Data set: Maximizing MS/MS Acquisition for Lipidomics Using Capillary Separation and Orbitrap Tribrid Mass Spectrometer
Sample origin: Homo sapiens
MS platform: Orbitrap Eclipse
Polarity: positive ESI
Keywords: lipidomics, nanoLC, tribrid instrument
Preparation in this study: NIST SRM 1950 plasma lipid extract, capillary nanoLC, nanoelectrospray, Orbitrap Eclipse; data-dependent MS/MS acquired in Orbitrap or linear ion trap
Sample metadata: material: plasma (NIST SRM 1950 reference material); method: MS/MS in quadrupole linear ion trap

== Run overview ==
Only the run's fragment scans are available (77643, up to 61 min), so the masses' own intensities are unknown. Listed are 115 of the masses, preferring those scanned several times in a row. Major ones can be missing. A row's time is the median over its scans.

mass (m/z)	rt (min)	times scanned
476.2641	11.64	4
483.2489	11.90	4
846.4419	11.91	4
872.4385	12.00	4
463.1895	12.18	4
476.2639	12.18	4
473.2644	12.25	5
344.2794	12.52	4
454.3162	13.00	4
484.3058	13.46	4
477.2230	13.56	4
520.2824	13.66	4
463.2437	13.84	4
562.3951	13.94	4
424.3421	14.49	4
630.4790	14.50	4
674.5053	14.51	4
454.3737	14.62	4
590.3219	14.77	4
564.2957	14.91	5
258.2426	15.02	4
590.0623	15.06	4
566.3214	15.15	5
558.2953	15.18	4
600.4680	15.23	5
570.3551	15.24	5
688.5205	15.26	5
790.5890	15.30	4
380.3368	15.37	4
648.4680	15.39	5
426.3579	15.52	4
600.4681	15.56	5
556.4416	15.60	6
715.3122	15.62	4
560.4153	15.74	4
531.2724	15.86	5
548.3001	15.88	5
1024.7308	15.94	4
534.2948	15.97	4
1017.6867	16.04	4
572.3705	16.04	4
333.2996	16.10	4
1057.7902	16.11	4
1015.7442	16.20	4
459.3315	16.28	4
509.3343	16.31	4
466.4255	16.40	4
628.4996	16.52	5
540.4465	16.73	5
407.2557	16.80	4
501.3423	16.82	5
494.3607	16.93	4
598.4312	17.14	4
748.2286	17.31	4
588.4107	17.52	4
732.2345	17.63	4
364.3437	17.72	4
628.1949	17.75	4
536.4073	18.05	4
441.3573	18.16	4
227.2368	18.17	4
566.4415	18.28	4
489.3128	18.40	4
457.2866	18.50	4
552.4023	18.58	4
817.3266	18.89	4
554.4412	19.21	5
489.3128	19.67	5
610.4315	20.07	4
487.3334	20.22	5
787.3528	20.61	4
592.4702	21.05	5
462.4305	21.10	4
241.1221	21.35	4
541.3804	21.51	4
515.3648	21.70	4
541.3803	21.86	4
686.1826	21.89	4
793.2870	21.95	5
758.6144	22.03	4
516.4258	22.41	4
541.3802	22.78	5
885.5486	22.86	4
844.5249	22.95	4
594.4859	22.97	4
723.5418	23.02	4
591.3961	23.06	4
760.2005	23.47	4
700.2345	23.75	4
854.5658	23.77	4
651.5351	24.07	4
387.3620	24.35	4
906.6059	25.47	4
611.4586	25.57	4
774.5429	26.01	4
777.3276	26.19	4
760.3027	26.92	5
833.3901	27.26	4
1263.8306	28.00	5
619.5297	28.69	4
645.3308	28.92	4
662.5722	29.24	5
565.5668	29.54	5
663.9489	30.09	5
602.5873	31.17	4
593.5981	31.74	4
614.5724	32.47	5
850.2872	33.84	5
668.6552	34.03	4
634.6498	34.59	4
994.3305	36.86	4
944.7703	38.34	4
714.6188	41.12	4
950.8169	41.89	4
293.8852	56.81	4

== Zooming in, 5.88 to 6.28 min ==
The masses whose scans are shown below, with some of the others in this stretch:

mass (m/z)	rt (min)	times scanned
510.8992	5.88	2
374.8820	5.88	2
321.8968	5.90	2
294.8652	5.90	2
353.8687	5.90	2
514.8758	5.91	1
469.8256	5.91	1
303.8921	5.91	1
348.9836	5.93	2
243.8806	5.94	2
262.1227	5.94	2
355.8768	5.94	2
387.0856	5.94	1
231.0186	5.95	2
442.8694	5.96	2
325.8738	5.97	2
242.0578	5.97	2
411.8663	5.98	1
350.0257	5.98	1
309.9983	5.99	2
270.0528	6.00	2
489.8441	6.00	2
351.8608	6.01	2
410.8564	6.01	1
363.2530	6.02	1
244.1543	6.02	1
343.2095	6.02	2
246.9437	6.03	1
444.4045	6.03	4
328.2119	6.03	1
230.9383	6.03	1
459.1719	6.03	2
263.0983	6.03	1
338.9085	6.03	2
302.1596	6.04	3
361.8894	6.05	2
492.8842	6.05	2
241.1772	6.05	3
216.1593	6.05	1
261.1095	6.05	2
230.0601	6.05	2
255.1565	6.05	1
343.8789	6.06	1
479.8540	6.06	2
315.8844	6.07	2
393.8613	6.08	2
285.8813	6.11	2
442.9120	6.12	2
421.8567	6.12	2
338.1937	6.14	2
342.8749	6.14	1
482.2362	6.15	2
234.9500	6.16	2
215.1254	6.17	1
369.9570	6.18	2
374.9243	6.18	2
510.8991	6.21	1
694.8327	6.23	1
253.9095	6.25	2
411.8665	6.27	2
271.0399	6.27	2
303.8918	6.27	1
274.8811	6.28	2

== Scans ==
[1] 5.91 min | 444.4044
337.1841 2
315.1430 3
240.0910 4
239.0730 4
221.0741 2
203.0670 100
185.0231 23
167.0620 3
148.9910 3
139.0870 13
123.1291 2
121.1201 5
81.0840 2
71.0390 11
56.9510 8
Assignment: Tentative composition C26H54NO4+. This scan alone may not settle the call. Much of the strong signal is not assigned to this ion.

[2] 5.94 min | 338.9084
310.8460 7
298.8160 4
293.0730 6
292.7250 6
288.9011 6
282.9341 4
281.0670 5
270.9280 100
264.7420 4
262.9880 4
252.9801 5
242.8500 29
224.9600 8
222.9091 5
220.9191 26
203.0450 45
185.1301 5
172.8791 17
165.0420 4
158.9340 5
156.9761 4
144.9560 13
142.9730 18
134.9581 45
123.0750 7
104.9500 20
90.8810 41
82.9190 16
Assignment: Reads as inorganic or metal-containing ion.

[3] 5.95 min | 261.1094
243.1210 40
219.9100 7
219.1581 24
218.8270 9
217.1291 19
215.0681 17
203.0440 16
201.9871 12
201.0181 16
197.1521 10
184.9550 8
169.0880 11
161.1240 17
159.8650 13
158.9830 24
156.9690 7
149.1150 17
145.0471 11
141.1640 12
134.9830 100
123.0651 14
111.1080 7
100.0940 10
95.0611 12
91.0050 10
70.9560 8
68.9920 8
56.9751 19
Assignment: Losses from the precursor: C2H6O to 215.0681. No confident formula. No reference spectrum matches.

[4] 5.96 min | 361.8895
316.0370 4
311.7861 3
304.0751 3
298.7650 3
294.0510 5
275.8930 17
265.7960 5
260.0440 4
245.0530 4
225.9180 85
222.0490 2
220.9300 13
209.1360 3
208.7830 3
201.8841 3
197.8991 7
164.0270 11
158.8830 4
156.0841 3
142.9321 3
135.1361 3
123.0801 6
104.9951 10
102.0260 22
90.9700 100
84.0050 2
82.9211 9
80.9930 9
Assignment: Reads as inorganic or metal-containing ion. This scan alone may not settle the call.

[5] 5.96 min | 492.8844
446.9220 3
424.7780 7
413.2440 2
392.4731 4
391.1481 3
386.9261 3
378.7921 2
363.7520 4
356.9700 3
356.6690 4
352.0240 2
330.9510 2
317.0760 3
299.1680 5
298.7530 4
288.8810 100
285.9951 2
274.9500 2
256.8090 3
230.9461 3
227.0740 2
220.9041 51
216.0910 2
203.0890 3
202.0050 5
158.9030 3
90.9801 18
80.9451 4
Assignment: Reads as inorganic or metal-containing ion.

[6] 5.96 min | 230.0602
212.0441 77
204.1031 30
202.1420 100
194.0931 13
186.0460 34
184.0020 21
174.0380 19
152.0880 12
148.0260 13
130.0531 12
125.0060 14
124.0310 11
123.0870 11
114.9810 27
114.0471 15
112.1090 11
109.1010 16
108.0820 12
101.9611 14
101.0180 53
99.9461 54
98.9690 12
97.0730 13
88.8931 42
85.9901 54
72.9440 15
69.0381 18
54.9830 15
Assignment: Losses from the precursor: C5H7NO3 to 101.0180. No confident formula. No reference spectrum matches.

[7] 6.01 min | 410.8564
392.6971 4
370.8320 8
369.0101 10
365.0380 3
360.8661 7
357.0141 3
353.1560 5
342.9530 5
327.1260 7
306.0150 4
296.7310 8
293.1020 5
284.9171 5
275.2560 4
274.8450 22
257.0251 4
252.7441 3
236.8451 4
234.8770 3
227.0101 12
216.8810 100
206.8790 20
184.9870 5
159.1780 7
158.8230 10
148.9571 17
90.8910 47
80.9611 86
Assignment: Reads as inorganic or metal-containing ion.

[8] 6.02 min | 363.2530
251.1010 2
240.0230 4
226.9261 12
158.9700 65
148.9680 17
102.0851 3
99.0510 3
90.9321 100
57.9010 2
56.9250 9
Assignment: Tentative composition C22H35O4+. This scan alone may not settle the call. Much of the strong signal is not assigned to this ion.

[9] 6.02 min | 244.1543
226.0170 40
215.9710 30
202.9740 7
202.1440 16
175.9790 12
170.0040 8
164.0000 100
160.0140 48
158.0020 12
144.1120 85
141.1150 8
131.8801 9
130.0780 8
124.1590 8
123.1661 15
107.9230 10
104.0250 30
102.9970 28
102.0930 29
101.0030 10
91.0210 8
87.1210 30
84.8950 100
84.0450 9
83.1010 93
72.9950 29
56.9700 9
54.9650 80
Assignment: Tentative composition C12H22NO4+. Much of the strong signal is not assigned to this ion.

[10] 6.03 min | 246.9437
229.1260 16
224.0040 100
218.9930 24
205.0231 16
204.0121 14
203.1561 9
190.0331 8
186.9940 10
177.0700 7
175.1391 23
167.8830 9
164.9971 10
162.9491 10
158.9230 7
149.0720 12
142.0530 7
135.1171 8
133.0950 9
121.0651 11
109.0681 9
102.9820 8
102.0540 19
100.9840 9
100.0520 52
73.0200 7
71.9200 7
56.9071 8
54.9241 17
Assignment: No confident formula. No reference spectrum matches.

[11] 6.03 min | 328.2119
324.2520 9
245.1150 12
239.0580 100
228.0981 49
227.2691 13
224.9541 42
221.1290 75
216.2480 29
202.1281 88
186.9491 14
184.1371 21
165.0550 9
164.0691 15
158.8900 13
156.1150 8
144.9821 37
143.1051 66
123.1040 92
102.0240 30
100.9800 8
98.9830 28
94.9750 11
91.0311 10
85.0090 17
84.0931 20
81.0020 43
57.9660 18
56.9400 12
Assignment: Tentative composition C17H30NO5+. This scan alone may not settle the call. Much of the strong signal is not assigned to this ion.

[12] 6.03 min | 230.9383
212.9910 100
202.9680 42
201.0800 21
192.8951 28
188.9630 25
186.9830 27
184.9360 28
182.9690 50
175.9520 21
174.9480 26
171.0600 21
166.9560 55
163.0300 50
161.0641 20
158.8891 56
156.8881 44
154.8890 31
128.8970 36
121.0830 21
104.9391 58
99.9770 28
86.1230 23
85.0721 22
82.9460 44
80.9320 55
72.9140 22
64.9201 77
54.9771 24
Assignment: Reads as inorganic or metal-containing ion.

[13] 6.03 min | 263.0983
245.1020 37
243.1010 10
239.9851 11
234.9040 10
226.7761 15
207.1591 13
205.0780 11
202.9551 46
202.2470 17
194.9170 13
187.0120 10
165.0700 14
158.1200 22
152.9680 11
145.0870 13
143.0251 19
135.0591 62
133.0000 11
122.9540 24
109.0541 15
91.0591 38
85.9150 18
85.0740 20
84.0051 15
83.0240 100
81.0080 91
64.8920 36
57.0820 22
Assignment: No confident formula. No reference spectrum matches.

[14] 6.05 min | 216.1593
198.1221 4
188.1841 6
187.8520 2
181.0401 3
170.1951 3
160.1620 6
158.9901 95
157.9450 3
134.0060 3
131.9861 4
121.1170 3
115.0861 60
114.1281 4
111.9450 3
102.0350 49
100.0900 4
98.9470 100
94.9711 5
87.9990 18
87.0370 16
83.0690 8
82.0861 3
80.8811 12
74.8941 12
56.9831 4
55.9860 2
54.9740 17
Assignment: Tentative composition C11H22NO3+. Much of the strong signal is not assigned to this ion.

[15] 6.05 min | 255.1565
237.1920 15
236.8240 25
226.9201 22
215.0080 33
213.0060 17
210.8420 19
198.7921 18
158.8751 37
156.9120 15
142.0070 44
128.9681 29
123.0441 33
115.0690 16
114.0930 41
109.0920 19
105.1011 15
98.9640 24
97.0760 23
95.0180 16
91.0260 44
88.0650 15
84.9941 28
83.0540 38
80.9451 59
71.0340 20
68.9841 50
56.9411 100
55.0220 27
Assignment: No confident formula. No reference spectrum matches.

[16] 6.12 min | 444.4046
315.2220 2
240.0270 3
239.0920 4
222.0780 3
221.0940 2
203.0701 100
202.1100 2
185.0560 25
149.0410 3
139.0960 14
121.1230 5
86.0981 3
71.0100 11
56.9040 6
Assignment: Ion formula C26H54NO4+; adduct and structure open. This scan alone may not settle the call.

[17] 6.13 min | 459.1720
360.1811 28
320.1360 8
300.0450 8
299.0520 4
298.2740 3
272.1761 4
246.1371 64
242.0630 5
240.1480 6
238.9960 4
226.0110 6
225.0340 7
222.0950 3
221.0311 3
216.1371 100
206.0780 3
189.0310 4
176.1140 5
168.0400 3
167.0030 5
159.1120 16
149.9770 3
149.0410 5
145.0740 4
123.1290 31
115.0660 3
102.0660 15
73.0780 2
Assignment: No confident formula. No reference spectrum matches.

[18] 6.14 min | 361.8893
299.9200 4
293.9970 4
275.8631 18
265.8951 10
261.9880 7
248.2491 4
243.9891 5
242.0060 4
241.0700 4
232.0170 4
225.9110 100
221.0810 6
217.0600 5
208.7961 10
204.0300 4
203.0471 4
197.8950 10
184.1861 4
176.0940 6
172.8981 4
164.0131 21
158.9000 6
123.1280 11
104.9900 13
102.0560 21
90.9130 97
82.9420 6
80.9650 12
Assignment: Reads as inorganic or metal-containing ion. This scan alone may not settle the call.

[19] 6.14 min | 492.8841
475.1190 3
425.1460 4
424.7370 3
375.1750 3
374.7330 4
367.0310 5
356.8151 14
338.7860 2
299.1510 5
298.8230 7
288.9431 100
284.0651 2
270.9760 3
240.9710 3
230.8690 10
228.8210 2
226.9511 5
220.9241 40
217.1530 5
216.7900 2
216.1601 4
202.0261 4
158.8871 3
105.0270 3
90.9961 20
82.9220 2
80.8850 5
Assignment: Reads as inorganic or metal-containing ion.

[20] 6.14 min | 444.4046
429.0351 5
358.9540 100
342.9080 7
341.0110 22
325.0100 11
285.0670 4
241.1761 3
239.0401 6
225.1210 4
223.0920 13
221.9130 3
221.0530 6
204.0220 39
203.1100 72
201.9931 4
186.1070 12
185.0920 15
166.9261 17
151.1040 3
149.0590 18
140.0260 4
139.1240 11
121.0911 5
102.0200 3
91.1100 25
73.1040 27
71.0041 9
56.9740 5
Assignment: Tentative composition C26H54NO4+. Much of the strong signal is not assigned to this ion.

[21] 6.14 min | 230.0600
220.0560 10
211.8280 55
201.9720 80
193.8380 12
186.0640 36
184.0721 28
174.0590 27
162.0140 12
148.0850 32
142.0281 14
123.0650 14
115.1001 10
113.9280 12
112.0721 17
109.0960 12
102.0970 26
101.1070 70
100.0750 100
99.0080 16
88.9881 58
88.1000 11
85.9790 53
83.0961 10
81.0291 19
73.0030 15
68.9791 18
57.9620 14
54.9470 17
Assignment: No confident formula. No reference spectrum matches.

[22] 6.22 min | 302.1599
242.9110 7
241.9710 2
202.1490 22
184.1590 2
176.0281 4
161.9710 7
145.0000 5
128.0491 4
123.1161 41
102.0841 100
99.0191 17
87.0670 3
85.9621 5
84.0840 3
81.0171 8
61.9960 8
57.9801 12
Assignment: No confident formula. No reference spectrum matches.

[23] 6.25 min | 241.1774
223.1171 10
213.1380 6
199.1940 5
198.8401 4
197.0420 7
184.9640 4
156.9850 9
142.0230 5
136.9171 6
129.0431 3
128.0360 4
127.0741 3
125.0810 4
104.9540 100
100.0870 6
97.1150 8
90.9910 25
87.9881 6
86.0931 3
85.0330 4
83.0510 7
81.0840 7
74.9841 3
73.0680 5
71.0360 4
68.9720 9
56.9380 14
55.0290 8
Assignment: No confident formula. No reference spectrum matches.

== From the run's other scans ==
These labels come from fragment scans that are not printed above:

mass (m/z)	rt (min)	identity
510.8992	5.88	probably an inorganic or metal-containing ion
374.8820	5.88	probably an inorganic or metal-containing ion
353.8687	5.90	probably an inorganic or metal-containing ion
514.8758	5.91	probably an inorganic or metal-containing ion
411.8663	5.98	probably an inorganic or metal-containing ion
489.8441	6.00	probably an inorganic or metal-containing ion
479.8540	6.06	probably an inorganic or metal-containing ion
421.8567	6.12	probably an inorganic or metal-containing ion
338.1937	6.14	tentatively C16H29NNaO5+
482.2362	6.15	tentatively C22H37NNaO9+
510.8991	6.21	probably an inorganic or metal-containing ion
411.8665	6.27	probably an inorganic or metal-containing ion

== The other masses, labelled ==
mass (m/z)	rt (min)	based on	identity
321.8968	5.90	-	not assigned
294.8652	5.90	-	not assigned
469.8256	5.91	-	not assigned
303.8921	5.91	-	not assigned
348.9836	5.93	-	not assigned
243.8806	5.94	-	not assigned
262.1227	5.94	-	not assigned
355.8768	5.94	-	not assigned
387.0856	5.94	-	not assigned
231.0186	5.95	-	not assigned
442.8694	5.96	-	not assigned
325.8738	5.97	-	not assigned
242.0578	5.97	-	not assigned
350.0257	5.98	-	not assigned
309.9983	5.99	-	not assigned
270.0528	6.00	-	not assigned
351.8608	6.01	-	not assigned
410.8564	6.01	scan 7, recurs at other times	probably an inorganic or metal-containing ion (perhaps background, or a peak's tail)
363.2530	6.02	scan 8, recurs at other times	tentatively C22H35O4+ (the spectrum may be mixed) (perhaps background, or a peak's tail)
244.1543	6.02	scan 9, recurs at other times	tentatively C12H22NO4+ (the spectrum may be mixed) (perhaps background, or a peak's tail)
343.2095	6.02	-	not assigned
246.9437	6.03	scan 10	not assigned
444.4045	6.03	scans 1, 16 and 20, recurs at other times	tentatively C26H54NO4+ (the spectrum may be mixed) (perhaps background, or a peak's tail)
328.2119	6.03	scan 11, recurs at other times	tentatively C17H30NO5+ (the spectrum may be mixed) (perhaps background, or a peak's tail)
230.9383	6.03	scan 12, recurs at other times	probably an inorganic or metal-containing ion (perhaps background, or a peak's tail)
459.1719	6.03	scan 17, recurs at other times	not assigned (perhaps background, or a peak's tail)
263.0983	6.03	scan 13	not assigned
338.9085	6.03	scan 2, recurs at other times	probably an inorganic or metal-containing ion (perhaps background, or a peak's tail)
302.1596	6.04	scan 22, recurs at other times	not assigned (perhaps background, or a peak's tail)
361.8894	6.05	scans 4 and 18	probably an inorganic or metal-containing ion
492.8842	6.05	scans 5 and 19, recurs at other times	probably an inorganic or metal-containing ion (perhaps background, or a peak's tail)
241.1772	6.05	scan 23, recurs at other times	not assigned (perhaps background, or a peak's tail)
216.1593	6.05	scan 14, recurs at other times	tentatively C11H22NO3+ (the spectrum may be mixed) (perhaps background, or a peak's tail)
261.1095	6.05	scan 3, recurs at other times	not assigned (perhaps background, or a peak's tail)
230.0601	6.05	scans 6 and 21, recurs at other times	not assigned (perhaps background, or a peak's tail)
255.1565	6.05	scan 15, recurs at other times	not assigned (perhaps background, or a peak's tail)
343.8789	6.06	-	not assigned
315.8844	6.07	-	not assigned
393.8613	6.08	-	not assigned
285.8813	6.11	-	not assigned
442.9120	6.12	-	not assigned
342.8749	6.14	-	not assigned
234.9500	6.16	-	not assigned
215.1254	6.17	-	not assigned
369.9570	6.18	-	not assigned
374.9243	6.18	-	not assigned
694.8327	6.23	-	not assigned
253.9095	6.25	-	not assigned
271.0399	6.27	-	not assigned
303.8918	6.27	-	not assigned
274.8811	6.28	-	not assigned